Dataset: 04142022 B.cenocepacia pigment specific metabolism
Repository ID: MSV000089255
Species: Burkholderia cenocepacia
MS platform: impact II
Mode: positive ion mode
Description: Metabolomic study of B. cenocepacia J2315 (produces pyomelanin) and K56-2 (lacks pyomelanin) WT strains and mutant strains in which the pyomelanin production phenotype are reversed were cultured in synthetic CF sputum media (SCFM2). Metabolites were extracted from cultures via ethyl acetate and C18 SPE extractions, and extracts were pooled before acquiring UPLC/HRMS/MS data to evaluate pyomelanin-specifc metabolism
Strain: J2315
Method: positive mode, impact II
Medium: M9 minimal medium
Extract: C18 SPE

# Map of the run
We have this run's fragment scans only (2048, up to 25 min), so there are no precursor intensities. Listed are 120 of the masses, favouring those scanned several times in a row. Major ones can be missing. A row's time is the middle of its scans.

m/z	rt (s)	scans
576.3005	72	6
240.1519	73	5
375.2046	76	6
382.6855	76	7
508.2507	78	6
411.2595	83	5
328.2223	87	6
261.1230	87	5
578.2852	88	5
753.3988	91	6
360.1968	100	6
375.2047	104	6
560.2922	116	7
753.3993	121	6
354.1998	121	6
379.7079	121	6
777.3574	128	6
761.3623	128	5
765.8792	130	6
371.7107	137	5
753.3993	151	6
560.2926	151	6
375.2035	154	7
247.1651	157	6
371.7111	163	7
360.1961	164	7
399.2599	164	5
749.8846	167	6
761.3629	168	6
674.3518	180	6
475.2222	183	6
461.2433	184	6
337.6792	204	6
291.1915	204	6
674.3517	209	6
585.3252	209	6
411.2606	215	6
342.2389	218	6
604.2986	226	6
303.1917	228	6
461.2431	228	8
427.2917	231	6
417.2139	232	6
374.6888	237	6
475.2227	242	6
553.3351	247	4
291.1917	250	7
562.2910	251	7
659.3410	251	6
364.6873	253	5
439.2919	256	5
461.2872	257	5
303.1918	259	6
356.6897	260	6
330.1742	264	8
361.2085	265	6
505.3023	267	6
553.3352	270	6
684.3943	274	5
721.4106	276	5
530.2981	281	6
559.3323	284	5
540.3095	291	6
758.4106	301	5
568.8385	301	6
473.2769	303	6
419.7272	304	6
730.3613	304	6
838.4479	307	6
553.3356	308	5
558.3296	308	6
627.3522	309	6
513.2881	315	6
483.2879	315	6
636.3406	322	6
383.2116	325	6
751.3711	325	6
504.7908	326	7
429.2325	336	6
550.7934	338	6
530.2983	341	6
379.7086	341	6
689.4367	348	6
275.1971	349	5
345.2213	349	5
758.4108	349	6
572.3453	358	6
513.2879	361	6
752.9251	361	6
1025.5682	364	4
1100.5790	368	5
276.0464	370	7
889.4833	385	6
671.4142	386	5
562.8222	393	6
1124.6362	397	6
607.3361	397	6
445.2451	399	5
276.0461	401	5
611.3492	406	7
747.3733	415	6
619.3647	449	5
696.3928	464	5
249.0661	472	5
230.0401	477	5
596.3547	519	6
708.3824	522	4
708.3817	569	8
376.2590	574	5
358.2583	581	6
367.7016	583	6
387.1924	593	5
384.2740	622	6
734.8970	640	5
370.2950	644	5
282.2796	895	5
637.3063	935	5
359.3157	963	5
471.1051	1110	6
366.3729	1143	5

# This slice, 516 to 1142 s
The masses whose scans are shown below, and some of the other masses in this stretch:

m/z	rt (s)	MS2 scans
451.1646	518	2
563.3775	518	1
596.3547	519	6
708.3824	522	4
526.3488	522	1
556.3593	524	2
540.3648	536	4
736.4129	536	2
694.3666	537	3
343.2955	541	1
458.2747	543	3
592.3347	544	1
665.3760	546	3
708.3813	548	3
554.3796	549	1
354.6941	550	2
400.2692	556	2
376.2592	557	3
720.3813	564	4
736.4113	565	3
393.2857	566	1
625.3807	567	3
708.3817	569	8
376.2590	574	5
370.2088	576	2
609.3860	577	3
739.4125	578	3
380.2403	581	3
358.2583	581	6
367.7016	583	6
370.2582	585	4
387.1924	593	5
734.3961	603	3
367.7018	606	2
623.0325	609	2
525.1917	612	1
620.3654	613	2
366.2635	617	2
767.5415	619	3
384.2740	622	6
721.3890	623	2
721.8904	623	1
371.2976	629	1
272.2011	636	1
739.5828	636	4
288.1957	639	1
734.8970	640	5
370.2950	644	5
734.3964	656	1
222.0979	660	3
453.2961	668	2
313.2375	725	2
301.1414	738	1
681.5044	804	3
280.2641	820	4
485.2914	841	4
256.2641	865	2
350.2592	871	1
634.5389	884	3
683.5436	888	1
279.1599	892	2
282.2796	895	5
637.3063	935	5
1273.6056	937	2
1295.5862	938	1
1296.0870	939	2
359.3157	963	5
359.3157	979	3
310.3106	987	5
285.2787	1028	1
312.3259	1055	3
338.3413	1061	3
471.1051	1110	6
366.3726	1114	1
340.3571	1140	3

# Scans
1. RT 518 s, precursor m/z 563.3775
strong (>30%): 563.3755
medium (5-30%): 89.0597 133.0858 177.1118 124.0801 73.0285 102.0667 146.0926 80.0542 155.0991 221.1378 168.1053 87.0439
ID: Fragments with one fitting formula: 146.0926 C5H12N3O2+, 89.0597 C4H9O2+, 87.0439 C4H7O2+, 73.0285 C3H5O2+. Often a marker: 89.0597 (polyethylene glycol unit); isomers are possible. No formula scored well. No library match.

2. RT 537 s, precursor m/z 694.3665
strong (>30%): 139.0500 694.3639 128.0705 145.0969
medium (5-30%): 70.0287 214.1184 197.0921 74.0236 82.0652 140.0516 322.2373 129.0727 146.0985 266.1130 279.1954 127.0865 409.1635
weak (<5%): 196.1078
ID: Fragments with one fitting formula: 145.0969 C6H13N2O2+, 139.0500 C6H7N2O2+, 82.0652 C5H8N+, 74.0236 C2H4NO2+, 70.0287 C3H4NO+. No formula scored well. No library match.

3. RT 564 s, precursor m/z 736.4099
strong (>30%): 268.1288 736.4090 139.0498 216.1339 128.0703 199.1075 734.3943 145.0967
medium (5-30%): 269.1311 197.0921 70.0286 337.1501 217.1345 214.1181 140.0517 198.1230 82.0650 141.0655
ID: Fragments with one fitting formula: 145.0967 C6H13N2O2+, 141.0655 C6H9N2O2+, 139.0498 C6H7N2O2+, 82.0650 C5H8N+, 70.0286 C3H4NO+. No formula scored well. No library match.

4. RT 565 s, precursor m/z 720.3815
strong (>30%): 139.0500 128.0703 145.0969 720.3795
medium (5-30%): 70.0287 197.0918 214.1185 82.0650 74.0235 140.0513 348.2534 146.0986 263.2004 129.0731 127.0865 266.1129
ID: Fragments with one fitting formula: 145.0969 C6H13N2O2+, 139.0500 C6H7N2O2+, 82.0650 C5H8N+, 74.0235 C2H4NO2+, 70.0287 C3H4NO+. No formula scored well. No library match.

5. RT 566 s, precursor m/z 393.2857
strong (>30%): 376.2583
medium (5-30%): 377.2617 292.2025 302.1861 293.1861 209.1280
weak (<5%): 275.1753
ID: Tentatively CC(C)(C)C(=O)Nc1cc(NC(=O)C(C)(C)C)cc(NC(=O)C(C)(C)C)c1 (C21H33N3O3, [M+NH4]+). Class: Benzene and substituted derivatives.
Peak assignments:
209.1280: C11H17N2O2+ loss of C10H20N2O
275.1753: C16H23N2O2+ loss of C5H14N2O
292.2025: C16H26N3O2+ loss of C5H11NO
293.1861: C16H25N2O3+ loss of C5H12N2
376.2583: C21H34N3O3+ loss of NH3
Ranked candidates for C21H33N3O3 [M+NH4]+:
CC(C)(C)C(=O)Nc1cc(NC(=O)C(C)(C)C)cc(NC(=O)C(C)(C)C)c1: 0.67
N-[3,5-bis(2-methylbutanoylamino)phenyl]-2-methylbutanamide, CCC(C)C(=O)Nc1cc(NC(=O)C(C)CC)cc(NC(=O)C(C)CC)c1: 0.05
not listed: 0.28

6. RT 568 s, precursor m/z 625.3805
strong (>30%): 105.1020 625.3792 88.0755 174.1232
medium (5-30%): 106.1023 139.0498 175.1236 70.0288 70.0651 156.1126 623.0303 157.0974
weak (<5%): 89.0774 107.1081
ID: Fragments with one fitting formula: 174.1232 C7H16N3O2+, 157.0974 C7H13N2O2+, 156.1126 C7H14N3O+, 139.0498 C6H7N2O2+, 105.1020 C4H13N2O+, 88.0755 C4H10NO+, 70.0651 C4H8N+, 70.0288 C3H4NO+. No formula scored well. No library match.

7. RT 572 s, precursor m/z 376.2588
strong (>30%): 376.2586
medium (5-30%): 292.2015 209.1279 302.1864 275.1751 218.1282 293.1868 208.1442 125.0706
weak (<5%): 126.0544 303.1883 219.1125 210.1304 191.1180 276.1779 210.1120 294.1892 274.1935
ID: Likely CC(C)(C)C(=O)Nc1cc(NC(=O)C(C)(C)C)cc(NC(=O)C(C)(C)C)c1 (C21H33N3O3, [M+H]+). Class: Benzene and substituted derivatives.
Peak assignments:
125.0706: C6H9N2O+
126.0544: C6H8NO2+
191.1180: C11H15N2O+ loss of C10H19NO2
208.1442: C11H18N3O+ loss of C10H16O2
209.1279: C11H17N2O2+ loss of C10H17NO
210.1120: C11H16NO3+ loss of C10H18N2
218.1282: C12H16N3O+ loss of C9H18O2
219.1125: C12H15N2O2+ loss of C9H19NO
275.1751: C16H23N2O2+ from *c1cc(NC(=O)C(C)(C)C)cc(NC(=O)C(C)(C)C)c1
292.2015: C16H26N3O2+ from *Nc1cc(NC(=O)C(C)(C)C)cc(NC(=O)C(C)(C)C)c1
293.1868: C16H25N2O3+ loss of C5H9N
302.1864: C17H24N3O2+ loss of C4H10O
376.2586: C21H34N3O3+ precursor
Ranked candidates for C21H33N3O3 [M+H]+:
CC(C)(C)C(=O)Nc1cc(NC(=O)C(C)(C)C)cc(NC(=O)C(C)(C)C)c1: 0.71
not listed: 0.29

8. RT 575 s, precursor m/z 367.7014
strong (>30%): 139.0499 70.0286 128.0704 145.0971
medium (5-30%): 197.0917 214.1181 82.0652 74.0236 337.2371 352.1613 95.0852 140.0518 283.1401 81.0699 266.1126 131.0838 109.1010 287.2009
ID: Fragments with one fitting formula: 145.0971 C6H13N2O2+, 139.0499 C6H7N2O2+, 109.1010 C8H13+, 95.0852 C7H11+, 82.0652 C5H8N+, 81.0699 C6H9+, 74.0236 C2H4NO2+, 70.0286 C3H4NO+. No formula scored well. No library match.

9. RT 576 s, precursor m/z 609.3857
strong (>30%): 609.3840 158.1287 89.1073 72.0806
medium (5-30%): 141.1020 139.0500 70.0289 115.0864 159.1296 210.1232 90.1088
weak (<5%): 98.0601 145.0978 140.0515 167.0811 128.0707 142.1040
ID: Fragments with one fitting formula: 158.1287 C7H16N3O+, 145.0978 C6H13N2O2+, 139.0500 C6H7N2O2+, 115.0864 C5H11N2O+, 98.0601 C5H8NO+, 89.1073 C4H13N2+, 72.0806 C4H10N+, 70.0289 C3H4NO+. No formula scored well. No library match.

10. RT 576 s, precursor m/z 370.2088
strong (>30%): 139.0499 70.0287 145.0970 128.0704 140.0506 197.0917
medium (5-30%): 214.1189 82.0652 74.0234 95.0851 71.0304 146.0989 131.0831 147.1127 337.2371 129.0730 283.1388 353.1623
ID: Fragments with one fitting formula: 147.1127 C6H15N2O2+, 145.0970 C6H13N2O2+, 139.0499 C6H7N2O2+, 95.0851 C7H11+, 82.0652 C5H8N+, 74.0234 C2H4NO2+, 70.0287 C3H4NO+. No formula scored well. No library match.

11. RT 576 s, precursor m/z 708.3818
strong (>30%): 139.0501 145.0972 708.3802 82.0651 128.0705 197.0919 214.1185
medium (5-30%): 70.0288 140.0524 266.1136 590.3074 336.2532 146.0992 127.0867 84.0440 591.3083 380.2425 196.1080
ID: Fragments with one fitting formula: 145.0972 C6H13N2O2+, 139.0501 C6H7N2O2+, 127.0867 C6H11N2O+, 84.0440 C4H6NO+, 82.0651 C5H8N+, 70.0288 C3H4NO+. No formula scored well. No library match.

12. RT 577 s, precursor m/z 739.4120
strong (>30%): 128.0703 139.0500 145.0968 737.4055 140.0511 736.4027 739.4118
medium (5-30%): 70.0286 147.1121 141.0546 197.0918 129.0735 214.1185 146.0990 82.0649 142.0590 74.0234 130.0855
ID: Fragments with one fitting formula: 145.0968 C6H13N2O2+, 139.0500 C6H7N2O2+, 82.0649 C5H8N+, 74.0234 C2H4NO2+, 70.0286 C3H4NO+. No formula scored well. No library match.

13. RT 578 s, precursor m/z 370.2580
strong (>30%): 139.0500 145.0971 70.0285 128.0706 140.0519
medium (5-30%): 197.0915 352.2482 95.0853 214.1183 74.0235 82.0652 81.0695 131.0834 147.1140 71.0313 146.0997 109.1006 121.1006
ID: Losses from the precursor: H2O to 352.2482. Fragments with one fitting formula: 145.0971 C6H13N2O2+, 139.0500 C6H7N2O2+, 121.1006 C9H13+, 109.1006 C8H13+, 95.0853 C7H11+, 82.0652 C5H8N+, 81.0695 C6H9+, 74.0235 C2H4NO2+, 70.0285 C3H4NO+. No formula scored well. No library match.

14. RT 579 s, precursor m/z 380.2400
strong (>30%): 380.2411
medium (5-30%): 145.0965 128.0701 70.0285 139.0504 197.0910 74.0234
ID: Ion formula probably C19H35NNaO5+. Another ion of the same compound would help confirm this.

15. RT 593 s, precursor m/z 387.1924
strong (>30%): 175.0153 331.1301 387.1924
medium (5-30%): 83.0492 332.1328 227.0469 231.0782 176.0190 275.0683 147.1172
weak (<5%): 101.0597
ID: Losses from the precursor: C4H8 to 331.1301. Fragments with one fitting formula: 147.1172 C11H15+, 83.0492 C5H7O+. Ranked ion formulas (unconfirmed): C13H33N4O5P2+, score 0.11. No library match.

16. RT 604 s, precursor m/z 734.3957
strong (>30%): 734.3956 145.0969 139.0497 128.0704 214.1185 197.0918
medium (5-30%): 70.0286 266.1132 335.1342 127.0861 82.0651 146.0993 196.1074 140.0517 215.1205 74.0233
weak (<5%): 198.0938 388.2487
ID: Fragments with one fitting formula: 145.0969 C6H13N2O2+, 139.0497 C6H7N2O2+, 82.0651 C5H8N+, 74.0233 C2H4NO2+, 70.0286 C3H4NO+. No formula scored well. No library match.

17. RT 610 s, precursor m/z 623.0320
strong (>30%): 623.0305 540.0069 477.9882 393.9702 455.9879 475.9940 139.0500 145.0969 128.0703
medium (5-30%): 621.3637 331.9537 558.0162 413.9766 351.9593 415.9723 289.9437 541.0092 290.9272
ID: Fragments with one fitting formula: 145.0969 C6H13N2O2+, 139.0500 C6H7N2O2+. No formula scored well. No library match.

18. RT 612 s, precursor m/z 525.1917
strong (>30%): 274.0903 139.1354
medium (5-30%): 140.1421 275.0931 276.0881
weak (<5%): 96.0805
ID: Ranked ion formulas (unconfirmed): C24H33N2O9S+, score 0.17. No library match.

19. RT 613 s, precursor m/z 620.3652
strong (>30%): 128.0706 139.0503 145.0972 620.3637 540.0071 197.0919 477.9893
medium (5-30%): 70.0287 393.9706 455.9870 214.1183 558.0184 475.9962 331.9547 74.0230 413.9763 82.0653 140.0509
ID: Fragments with one fitting formula: 145.0972 C6H13N2O2+, 139.0503 C6H7N2O2+, 82.0653 C5H8N+, 74.0230 C2H4NO2+, 70.0287 C3H4NO+. No formula scored well. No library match.

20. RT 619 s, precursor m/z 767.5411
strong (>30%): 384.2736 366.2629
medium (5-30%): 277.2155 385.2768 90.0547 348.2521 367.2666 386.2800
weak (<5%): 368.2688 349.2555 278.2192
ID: Ion formula probably C42H75N2O10+.
Peak assignments:
90.0547: C3H8NO2+
277.2155: C18H29O2+
366.2629: C21H36NO4+
384.2736: C21H38NO5+

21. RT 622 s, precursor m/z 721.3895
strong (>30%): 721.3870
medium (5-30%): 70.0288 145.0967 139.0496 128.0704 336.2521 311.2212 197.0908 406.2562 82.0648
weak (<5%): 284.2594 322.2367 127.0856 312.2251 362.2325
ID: Fragments with one fitting formula: 145.0967 C6H13N2O2+, 82.0648 C5H8N+, 70.0288 C3H4NO+. No formula scored well. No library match.

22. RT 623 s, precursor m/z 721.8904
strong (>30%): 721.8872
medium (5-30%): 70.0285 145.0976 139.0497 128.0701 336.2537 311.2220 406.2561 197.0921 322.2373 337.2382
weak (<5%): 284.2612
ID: Fragments with one fitting formula: 145.0976 C6H13N2O2+, 139.0497 C6H7N2O2+, 70.0285 C3H4NO+. No formula scored well. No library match.

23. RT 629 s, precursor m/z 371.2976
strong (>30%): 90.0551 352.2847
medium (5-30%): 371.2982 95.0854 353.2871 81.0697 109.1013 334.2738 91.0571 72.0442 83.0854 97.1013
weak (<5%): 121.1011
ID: Ion formula probably C21H40NO4+. The selected precursor is its M+1 isotope peak.

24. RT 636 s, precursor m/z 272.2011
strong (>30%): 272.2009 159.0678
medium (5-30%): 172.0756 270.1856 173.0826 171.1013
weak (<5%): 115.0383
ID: Tentatively 2-Nonylquinolin-4(1h)-One, CCCCCCCCCc1cc(=O)c2ccccc2[nH]1 (C18H25NO, [M+H]+). Class: Quinolines and derivatives.
Peak assignments:
159.0678: C10H9NO+•
172.0756: C11H10NO+ loss of C7H16
272.2009: C18H26NO+ precursor
Ranked candidates for C18H25NO [M+H]+:
2-Nonylquinolin-4(1h)-One, CCCCCCCCCc1cc(=O)c2ccccc2[nH]1: 0.62
3-methyl-2-octyl-1H-quinolin-4-one, CCCCCCCCc1[nH]c2ccccc2c(=O)c1C: 0.04
not listed: 0.34

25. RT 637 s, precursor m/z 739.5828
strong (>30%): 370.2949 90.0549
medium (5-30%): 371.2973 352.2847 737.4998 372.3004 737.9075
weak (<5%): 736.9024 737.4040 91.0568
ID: Ion formula probably C42H79N2O8+. Another ion of the same compound would help confirm this.
Peak assignments:
90.0549: C3H8NO2+
352.2847: C21H38NO3+
370.2949: C21H40NO4+

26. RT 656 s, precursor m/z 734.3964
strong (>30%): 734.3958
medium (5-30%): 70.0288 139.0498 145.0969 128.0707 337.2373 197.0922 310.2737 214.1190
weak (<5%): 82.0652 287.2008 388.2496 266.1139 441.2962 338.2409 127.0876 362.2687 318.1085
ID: Fragments with one fitting formula: 145.0969 C6H13N2O2+, 139.0498 C6H7N2O2+, 127.0876 C6H11N2O+, 82.0652 C5H8N+, 70.0288 C3H4NO+. No formula scored well. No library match.

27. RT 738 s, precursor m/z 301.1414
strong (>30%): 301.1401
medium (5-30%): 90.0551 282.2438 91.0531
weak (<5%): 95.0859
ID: Ion formula C16H22NaO4+; adduct and structure open. Another ion of the same compound would help confirm this.

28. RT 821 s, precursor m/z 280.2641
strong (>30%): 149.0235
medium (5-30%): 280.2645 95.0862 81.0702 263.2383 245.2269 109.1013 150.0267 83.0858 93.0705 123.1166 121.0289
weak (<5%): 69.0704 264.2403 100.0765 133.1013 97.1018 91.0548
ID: Ion formula C18H34NO+; adduct and structure open. Much of the strong signal is not assigned to this ion.

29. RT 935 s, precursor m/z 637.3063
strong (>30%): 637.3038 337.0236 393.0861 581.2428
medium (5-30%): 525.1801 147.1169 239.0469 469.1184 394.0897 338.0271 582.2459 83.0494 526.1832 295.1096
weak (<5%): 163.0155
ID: Ion formula probably C33H51O8P2+.
Peak assignments:
83.0494: C5H7O+
147.1169: C11H15+
163.0155: C5H8O4P+
239.0469: C11H12O4P+
295.1096: C15H20O4P+
337.0236: C11H15O8P2+
393.0861: C15H23O8P2+
469.1184: C21H27O8P2+ loss of C12H24
525.1801: C25H35O8P2+ loss of C8H16
581.2428: C29H43O8P2+ loss of C4H8
637.3038: C33H51O8P2+ precursor
Ranked candidates for C33H50O8P2 [M+H]+:
CC(C)(C)c1ccc(OP2(=O)OCC3(CO2)COP(=O)(Oc2ccc(C(C)(C)C)cc2C(C)(C)C)OC3)c(C(C)(C)C)c1: 0.47
not listed: 0.53

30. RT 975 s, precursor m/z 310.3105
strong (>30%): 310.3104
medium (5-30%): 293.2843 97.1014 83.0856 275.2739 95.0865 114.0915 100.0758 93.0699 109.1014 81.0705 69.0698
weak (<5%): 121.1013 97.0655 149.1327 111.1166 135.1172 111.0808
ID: Likely the lipid FA 20:1 amide (C20H39NO, [M+H]+).
Peak assignments:
69.0698: C5H9+
81.0705: C6H9+
83.0856: C6H11+
93.0699: C7H9+
95.0865: C7H11+
97.0655: C6H9O+
97.1014: C7H13+
100.0758: C5H10NO+
109.1014: C8H13+
111.0808: C7H11O+ loss of C13H29N
111.1166: C8H15+ loss of C12H25NO
114.0915: C6H12NO+ loss of C14H28
121.1013: C9H13+
135.1172: C10H15+
149.1327: C11H17+
275.2739: C20H35+ loss of H2O + NH3
293.2843: C20H37O+ loss of NH3
310.3104: C20H40NO+ precursor

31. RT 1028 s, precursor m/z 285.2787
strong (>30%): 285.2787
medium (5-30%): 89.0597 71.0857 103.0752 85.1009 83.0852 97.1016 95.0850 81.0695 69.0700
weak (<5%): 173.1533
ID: Tentatively stearic acid, CCCCCCCCCCCCCCCCCC(=O)O or a related isomer (C18H36O2, [M+H]+).
Peak assignments:
69.0700: C5H9+
71.0857: C5H11+
81.0695: C6H9+
83.0852: C6H11+
85.1009: C6H13+
95.0850: C7H11+
97.1016: C7H13+ loss of C11H24O2
103.0752: C5H11O2+ loss of C13H26
173.1533: C10H21O2+ loss of C8H16
285.2787: C18H37O2+ precursor

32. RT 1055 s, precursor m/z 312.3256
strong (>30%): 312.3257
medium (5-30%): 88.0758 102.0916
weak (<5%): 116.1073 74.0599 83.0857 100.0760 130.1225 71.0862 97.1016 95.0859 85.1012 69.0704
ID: Tentatively Icosanamide, CCCCCCCCCCCCCCCCCCCC(N)=O or a related isomer (C20H41NO, [M+H]+).
Peak assignments:
69.0704: C5H9+
71.0862: C5H11+
74.0599: C3H8NO+
83.0857: C6H11+
85.1012: C6H13+
88.0758: C4H10NO+
95.0859: C7H11+
97.1016: C7H13+
100.0760: C5H10NO+
102.0916: C5H12NO+
116.1073: C6H14NO+ loss of C14H28
130.1225: C7H16NO+ loss of C13H26
312.3257: C20H42NO+ precursor
Ranked candidates for C20H41NO [M+H]+:
Icosanamide, CCCCCCCCCCCCCCCCCCCC(N)=O: 0.35
not listed: 0.65

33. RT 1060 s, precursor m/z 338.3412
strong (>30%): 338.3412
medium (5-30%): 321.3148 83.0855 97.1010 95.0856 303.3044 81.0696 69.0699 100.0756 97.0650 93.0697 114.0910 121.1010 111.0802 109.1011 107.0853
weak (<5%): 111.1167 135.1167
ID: Ion C22H44NO+, likely [M+H]+ of C22H43NO; structure open. Class: Fatty Acyls.
Peak assignments:
69.0699: C5H9+
81.0696: C6H9+
83.0855: C6H11+
93.0697: C7H9+
95.0856: C7H11+
97.0650: C6H9O+
97.1010: C7H13+
100.0756: C5H10NO+
107.0853: C8H11+
109.1011: C8H13+
111.0802: C7H11O+
111.1167: C8H15+
114.0910: C6H12NO+
121.1010: C9H13+
135.1167: C10H15+
303.3044: C22H39+ loss of H2O + NH3
321.3148: C22H41O+ loss of NH3
338.3412: C22H44NO+ precursor

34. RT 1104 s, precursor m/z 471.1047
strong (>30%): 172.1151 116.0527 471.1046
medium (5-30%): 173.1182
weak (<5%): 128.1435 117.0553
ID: Probably not a sample metabolite as such: aluminium adduct ion, AlC17H25O12Na+.

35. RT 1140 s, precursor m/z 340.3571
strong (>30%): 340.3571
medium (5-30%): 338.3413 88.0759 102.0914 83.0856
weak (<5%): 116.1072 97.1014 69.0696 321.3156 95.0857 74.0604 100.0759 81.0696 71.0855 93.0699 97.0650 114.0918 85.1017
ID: Ion formula C22H46NO+; adduct and structure open. Class: Fatty Acyls.
Peak assignments:
69.0696: C5H9+
71.0855: C5H11+
74.0604: C3H8NO+
81.0696: C6H9+
83.0856: C6H11+
85.1017: C6H13+
88.0759: C4H10NO+
93.0699: C7H9+
95.0857: C7H11+
97.0650: C6H9O+
97.1014: C7H13+
100.0759: C5H10NO+
102.0914: C5H12NO+
114.0918: C6H12NO+
116.1072: C6H14NO+
340.3571: C22H46NO+ precursor

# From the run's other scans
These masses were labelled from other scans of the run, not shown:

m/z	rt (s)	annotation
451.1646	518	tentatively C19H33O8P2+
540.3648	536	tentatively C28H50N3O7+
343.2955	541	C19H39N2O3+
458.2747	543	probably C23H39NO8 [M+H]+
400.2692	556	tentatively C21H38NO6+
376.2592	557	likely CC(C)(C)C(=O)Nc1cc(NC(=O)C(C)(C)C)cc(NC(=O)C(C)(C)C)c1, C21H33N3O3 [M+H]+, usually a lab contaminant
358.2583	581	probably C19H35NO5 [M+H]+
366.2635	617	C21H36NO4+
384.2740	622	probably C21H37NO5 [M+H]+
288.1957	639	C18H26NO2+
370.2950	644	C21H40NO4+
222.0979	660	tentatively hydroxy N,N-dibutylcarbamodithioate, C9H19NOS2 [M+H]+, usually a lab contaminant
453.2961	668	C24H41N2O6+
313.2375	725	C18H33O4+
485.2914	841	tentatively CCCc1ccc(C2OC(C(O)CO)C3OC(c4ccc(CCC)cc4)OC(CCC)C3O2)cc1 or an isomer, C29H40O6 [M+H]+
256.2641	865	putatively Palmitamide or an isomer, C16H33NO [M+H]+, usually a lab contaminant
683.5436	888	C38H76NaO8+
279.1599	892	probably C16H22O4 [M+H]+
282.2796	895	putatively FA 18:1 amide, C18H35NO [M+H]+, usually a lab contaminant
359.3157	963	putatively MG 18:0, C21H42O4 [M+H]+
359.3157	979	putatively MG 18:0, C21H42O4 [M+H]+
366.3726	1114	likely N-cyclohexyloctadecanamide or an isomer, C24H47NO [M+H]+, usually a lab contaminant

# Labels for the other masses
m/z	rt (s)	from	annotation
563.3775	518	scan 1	unknown
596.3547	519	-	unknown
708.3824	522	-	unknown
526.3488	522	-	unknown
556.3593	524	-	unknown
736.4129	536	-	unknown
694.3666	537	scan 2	unknown
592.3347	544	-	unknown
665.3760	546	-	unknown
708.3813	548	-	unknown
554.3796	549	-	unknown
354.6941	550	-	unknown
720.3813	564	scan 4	unknown
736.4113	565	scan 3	unknown
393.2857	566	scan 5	tentatively CC(C)(C)C(=O)Nc1cc(NC(=O)C(C)(C)C)cc(NC(=O)C(C)(C)C)c1, C21H33N3O3 [M+NH4]+, usually a lab contaminant
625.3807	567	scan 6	unknown
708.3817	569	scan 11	unknown
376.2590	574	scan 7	likely CC(C)(C)C(=O)Nc1cc(NC(=O)C(C)(C)C)cc(NC(=O)C(C)(C)C)c1, C21H33N3O3 [M+H]+, usually a lab contaminant
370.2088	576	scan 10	unknown
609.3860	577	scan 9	unknown
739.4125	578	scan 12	unknown
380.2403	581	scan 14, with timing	probably [M+Na]+ of the molecule that gives 358.2583 (C19H35NO5)
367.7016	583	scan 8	unknown
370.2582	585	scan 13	unknown
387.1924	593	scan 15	unknown
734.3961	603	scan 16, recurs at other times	unknown (perhaps background, or a peak's tail)
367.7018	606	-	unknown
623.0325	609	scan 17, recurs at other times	unknown (perhaps background, or a peak's tail)
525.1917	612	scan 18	unknown
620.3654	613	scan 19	unknown
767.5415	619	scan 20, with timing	probably [2M+H]+ of the molecule that gives 384.2740 (C21H37NO5)
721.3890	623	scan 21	unknown
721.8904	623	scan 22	unknown
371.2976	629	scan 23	perhaps an isotope peak of C21H40NO4+
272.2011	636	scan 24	tentatively 2-Nonylquinolin-4(1h)-One, C18H25NO [M+H]+
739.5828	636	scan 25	tentatively C42H79N2O8+
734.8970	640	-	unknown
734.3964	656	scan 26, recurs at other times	unknown (perhaps background, or a peak's tail)
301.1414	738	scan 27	probably C16H22NaO4+
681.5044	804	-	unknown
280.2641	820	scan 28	probably C18H34NO+ (the spectrum may be mixed)
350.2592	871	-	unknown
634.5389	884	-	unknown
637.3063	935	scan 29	tentatively C33H51O8P2+
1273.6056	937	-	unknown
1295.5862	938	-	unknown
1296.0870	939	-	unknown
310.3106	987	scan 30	likely FA 20:1 amide, C20H39NO [M+H]+, usually a lab contaminant
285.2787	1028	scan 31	tentatively stearic acid or an isomer, C18H36O2 [M+H]+
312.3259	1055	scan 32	tentatively Icosanamide or an isomer, C20H41NO [M+H]+
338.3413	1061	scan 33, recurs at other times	probably C22H43NO [M+H]+ (perhaps background, or a peak's tail)
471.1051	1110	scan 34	probably an aluminium adduct ion
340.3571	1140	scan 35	C22H46NO+

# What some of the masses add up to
- At 581 s, 2 masses probably come from one molecule, C19H35NO5: 358.2583 [M+H]+ and 380.2403 [M+Na]+.
- At 622 s, 2 masses probably come from one molecule, C21H37NO5: 384.2740 [M+H]+ and 767.5415 [2M+H]+.